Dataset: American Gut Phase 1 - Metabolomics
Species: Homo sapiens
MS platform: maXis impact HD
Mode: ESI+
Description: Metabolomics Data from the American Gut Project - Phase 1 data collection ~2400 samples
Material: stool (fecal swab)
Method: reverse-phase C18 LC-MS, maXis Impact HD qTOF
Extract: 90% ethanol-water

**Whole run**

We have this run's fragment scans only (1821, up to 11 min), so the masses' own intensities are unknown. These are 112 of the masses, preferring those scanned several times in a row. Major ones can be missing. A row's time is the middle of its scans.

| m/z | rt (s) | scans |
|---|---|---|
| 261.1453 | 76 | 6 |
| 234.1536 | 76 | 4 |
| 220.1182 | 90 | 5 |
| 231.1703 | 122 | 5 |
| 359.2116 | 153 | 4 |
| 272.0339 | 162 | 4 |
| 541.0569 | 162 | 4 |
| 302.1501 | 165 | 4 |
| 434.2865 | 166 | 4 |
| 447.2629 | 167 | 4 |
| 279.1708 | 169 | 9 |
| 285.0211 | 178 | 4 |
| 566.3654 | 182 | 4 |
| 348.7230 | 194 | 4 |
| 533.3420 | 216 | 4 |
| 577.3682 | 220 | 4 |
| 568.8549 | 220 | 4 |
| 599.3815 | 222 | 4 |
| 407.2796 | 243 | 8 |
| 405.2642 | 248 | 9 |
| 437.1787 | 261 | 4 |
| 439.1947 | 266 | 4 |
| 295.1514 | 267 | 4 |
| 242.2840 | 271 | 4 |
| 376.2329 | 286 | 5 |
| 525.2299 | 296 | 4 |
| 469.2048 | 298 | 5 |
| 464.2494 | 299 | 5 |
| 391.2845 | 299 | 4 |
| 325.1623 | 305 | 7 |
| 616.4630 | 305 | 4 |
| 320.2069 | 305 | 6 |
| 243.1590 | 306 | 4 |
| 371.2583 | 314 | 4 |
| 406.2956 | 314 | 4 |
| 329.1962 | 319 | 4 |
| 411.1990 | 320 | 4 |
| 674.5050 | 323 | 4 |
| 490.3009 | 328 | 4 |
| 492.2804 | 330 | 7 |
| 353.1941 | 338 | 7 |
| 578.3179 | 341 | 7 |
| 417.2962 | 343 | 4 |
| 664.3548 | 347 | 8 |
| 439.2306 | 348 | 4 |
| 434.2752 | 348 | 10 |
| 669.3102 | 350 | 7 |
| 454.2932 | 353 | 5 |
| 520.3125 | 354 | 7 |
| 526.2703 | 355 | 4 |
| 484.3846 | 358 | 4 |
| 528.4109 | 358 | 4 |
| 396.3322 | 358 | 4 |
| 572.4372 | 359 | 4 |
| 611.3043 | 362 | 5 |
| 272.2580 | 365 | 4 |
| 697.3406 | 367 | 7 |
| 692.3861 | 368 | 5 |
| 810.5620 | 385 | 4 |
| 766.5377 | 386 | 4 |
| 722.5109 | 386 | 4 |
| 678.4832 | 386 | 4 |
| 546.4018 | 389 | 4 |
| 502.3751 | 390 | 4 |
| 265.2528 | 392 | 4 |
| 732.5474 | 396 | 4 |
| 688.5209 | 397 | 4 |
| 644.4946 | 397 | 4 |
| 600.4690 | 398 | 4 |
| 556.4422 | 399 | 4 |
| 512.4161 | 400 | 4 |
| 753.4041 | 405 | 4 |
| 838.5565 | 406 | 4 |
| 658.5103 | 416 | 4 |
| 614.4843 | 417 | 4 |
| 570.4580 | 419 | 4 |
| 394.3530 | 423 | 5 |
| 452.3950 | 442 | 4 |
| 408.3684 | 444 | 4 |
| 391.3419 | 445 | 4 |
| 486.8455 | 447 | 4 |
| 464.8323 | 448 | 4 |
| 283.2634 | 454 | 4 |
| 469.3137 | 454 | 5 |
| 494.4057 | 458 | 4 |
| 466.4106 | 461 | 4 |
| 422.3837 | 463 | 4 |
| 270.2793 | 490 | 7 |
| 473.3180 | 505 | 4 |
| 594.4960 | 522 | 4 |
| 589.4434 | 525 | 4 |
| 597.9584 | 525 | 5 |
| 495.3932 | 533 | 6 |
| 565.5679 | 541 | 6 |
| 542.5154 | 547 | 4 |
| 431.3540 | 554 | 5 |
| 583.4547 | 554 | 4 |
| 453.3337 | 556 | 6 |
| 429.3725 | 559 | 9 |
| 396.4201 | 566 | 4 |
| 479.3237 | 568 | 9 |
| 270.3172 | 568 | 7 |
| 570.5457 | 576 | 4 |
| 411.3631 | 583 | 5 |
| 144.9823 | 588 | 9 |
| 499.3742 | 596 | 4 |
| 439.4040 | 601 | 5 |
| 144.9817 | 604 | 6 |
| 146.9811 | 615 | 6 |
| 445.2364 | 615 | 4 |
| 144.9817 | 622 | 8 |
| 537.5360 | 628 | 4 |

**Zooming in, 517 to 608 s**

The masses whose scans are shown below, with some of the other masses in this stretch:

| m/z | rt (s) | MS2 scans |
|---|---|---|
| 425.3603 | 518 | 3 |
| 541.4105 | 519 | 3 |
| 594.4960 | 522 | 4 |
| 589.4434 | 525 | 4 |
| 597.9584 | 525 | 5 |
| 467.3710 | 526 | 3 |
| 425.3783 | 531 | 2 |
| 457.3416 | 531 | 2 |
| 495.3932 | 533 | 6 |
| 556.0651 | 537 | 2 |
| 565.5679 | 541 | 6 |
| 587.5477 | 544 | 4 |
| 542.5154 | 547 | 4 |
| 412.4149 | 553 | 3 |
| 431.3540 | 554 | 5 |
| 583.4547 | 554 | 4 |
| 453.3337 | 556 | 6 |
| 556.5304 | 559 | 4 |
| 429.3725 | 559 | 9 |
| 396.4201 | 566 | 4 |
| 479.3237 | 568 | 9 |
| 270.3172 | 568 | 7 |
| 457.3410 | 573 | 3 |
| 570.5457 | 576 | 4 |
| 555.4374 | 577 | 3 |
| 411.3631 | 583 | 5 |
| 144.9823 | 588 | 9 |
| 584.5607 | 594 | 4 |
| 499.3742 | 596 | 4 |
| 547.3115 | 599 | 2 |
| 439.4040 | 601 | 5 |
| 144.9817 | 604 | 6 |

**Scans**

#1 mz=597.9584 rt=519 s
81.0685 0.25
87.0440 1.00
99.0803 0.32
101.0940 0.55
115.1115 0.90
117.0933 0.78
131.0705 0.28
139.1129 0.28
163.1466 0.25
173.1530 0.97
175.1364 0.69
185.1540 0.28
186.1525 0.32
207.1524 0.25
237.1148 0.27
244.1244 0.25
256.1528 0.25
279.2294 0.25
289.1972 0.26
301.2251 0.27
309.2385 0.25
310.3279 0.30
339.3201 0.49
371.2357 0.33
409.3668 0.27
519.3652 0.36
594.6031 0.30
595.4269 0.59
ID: Fragments with one fitting formula: 131.0705 C6H11O3+, 87.0440 C4H7O2+. No confident formula. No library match.

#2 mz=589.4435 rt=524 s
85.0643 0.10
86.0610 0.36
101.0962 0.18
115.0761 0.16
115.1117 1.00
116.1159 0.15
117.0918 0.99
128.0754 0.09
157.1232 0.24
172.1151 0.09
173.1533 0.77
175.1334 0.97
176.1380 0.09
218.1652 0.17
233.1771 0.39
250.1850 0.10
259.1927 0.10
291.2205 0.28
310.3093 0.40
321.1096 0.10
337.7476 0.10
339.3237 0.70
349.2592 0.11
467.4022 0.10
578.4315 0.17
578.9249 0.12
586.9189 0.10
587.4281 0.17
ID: Ion formula probably C36H61O6+. A better scan would help confirm this.
Peak formulas, by exact mass:
  m/z 349.2592 C18H37O6+
  m/z 339.3237 C22H43O2+
  m/z 218.1652 C15H22O+•
  m/z 175.1334 C9H19O3+
  m/z 173.1533 C10H21O2+
  m/z 117.0918 C6H13O2+
  m/z 115.1117 C7H15O+
  m/z 115.0761 C6H11O2+
  m/z 101.0962 C6H13O+
  m/z 85.0643 C5H9O+

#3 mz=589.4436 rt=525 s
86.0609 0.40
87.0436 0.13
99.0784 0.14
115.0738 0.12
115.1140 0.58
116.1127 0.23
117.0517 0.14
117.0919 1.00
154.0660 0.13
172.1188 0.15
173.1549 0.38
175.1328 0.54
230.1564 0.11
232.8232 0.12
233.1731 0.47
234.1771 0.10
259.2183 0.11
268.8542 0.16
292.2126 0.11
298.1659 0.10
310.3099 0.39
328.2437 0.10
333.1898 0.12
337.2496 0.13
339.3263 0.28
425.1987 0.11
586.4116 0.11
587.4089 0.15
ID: Ion formula probably C36H61O6+. A better scan would help confirm this. Much of the strong signal is not assigned to this ion.

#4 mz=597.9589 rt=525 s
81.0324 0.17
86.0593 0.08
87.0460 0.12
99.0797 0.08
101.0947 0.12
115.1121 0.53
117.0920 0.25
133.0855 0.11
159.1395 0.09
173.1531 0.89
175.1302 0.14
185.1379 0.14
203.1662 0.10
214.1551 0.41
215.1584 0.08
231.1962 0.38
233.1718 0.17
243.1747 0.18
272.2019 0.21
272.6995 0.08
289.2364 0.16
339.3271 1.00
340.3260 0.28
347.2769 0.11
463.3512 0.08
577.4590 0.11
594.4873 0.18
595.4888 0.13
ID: Fragments with one fitting formula: 115.1121 C7H15O+, 86.0593 C4H8NO+. No confident formula. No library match.

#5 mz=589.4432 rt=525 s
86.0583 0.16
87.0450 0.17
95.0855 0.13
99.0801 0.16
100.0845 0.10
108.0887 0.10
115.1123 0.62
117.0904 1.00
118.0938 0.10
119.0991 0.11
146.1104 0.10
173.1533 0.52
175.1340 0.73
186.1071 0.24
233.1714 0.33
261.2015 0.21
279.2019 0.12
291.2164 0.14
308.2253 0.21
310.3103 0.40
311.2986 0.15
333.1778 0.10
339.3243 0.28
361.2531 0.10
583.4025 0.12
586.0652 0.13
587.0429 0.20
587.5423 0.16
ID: Ion formula probably C36H61O6+. A better scan would help confirm this.

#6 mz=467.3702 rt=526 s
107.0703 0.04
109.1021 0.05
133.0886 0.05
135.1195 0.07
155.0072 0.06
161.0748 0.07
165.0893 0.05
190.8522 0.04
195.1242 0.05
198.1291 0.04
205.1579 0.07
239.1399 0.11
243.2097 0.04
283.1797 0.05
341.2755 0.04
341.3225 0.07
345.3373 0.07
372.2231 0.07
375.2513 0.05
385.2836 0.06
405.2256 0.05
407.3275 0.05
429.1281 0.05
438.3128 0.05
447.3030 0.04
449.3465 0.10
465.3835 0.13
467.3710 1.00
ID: Ion formula probably C26H52NaO5+. This ion alone may not settle the call.

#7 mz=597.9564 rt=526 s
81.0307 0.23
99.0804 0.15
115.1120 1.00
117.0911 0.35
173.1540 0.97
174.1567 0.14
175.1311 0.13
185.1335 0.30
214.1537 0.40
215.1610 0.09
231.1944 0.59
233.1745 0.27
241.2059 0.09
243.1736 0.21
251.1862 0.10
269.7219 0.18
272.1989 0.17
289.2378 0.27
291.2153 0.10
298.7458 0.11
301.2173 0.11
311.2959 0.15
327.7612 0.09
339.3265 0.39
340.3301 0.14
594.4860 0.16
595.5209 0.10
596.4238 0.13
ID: Fragments with one fitting formula: 173.1540 C10H21O2+, 117.0911 C6H13O2+, 115.1120 C7H15O+. No confident formula. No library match.

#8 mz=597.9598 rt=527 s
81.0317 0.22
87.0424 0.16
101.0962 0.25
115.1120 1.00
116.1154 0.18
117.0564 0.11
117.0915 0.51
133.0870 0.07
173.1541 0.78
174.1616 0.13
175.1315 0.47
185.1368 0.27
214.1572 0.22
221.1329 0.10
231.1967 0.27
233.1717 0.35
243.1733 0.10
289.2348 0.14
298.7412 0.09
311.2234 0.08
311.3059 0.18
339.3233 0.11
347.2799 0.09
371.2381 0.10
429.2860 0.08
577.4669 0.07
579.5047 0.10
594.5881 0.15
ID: Fragments with one fitting formula: 173.1541 C10H21O2+, 117.0915 C6H13O2+, 115.1120 C7H15O+, 101.0962 C6H13O+. No confident formula. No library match.

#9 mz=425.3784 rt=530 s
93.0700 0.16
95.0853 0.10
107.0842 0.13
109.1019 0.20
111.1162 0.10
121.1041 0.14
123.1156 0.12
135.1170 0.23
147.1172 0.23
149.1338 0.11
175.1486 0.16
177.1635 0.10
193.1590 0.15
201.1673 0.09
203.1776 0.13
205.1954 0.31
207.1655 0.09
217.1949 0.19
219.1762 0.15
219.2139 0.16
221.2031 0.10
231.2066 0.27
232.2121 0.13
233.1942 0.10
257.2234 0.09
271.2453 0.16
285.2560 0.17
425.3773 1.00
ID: The ion is C30H49O+.

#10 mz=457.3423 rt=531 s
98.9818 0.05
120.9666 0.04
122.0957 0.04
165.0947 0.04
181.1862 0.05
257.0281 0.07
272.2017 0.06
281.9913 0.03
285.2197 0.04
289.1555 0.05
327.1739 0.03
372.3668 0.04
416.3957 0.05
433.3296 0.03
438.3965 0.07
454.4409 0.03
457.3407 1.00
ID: Ion formula probably C28H45N2O3+. A better scan would help confirm this.

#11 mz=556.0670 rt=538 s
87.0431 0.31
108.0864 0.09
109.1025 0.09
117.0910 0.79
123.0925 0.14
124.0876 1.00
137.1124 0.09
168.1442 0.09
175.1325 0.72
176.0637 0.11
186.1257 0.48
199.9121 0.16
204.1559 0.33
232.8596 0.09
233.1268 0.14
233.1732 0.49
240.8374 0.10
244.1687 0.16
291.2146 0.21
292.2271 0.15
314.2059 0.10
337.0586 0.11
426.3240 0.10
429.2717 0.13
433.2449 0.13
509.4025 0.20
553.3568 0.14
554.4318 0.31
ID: Fragments with one fitting formula: 117.0910 C6H13O2+, 87.0431 C4H7O2+. No confident formula. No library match.

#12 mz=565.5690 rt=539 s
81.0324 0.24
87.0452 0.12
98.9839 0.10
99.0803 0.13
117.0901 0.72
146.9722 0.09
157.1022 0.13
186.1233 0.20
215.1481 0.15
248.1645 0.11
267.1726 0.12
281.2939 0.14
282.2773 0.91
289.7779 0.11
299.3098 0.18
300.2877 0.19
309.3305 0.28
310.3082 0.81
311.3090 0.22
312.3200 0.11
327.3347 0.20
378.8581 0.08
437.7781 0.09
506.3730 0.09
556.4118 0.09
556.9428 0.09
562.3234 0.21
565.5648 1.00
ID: [M+H]+ of C36H72N2O2; probably N-[2-(hexadecanoylamino)ethyl]octadecanamide, CCCCCCCCCCCCCCCCCC(=O)NCCNC(=O)CCCCCCCCCCCCCCC or a near isomer. A better scan would help confirm this.
Peak formulas, by exact mass:
  m/z 565.5648 C36H73N2O2+ precursor
  m/z 327.3347 C20H43N2O+
  m/z 310.3082 C20H40NO+
  m/z 300.2877 C18H38NO2+
  m/z 282.2773 C18H36NO+
  m/z 281.2939 C18H37N2+
  m/z 117.0901 C6H13O2+
  m/z 99.0803 C6H11O+
  m/z 81.0324 C5H5O+

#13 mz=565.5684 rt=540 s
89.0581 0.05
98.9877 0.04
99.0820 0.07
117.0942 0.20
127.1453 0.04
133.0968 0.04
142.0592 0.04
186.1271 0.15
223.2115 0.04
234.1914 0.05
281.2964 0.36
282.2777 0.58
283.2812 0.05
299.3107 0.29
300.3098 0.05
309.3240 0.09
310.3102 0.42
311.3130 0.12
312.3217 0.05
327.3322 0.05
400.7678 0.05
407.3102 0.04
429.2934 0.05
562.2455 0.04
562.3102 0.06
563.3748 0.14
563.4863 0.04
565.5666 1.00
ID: Ion formula probably C36H73N2O2+. A better scan would help confirm this.

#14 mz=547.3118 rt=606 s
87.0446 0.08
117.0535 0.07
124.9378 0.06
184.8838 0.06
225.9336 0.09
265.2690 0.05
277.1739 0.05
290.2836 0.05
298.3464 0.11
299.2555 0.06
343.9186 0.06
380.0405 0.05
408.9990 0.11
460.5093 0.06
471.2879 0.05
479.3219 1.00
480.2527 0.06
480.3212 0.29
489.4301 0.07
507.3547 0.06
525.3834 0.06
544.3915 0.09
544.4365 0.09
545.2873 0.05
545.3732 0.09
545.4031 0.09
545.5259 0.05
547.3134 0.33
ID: Fragments with one fitting formula: 117.0535 C5H9O3+, 87.0446 C4H7O2+. No confident formula. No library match.

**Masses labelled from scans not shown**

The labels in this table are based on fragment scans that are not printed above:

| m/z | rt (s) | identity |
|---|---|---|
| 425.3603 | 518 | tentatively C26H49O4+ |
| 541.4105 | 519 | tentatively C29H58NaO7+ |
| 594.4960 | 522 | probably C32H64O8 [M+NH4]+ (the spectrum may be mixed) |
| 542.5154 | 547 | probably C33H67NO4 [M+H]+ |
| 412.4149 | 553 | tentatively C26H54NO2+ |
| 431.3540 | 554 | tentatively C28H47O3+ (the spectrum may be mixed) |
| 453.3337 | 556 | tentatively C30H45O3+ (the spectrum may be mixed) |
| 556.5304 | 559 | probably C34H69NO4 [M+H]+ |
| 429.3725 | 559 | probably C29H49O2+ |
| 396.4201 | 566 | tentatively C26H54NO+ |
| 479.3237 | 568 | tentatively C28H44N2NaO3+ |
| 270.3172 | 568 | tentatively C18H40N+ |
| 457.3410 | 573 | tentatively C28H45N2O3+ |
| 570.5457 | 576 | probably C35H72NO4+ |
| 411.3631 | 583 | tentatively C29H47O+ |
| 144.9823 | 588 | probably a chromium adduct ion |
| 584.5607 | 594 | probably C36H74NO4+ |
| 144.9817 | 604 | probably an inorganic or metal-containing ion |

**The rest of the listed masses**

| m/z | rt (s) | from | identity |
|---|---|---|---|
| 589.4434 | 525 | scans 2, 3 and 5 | tentatively C36H61O6+ |
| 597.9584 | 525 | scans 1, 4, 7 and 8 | unassigned |
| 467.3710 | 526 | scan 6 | tentatively C26H52NaO5+ |
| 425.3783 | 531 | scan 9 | probably C30H49O+ |
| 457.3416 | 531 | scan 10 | tentatively C28H45N2O3+ |
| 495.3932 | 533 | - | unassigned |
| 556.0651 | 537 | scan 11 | unassigned |
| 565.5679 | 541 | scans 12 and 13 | likely N-[2-(hexadecanoylamino)ethyl]octadecanamide or an isomer, C36H72N2O2 [M+H]+, usually a lab contaminant |
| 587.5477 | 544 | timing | probably [M+Na]+ of the molecule that gives 565.5679 (likely N-[2-(hexadecanoylamino)ethyl]octadecanamide or an isomer), usually a lab contaminant |
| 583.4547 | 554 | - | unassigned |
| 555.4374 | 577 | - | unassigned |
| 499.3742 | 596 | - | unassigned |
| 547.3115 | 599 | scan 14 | unassigned |
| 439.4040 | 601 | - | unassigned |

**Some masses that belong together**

- At 541 s, 2 masses probably come from one molecule, likely N-[2-(hexadecanoylamino)ethyl]octadecanamide or an isomer (C36H72N2O2), usually a lab contaminant: 565.5679 [M+H]+ and 587.5477 [M+Na]+.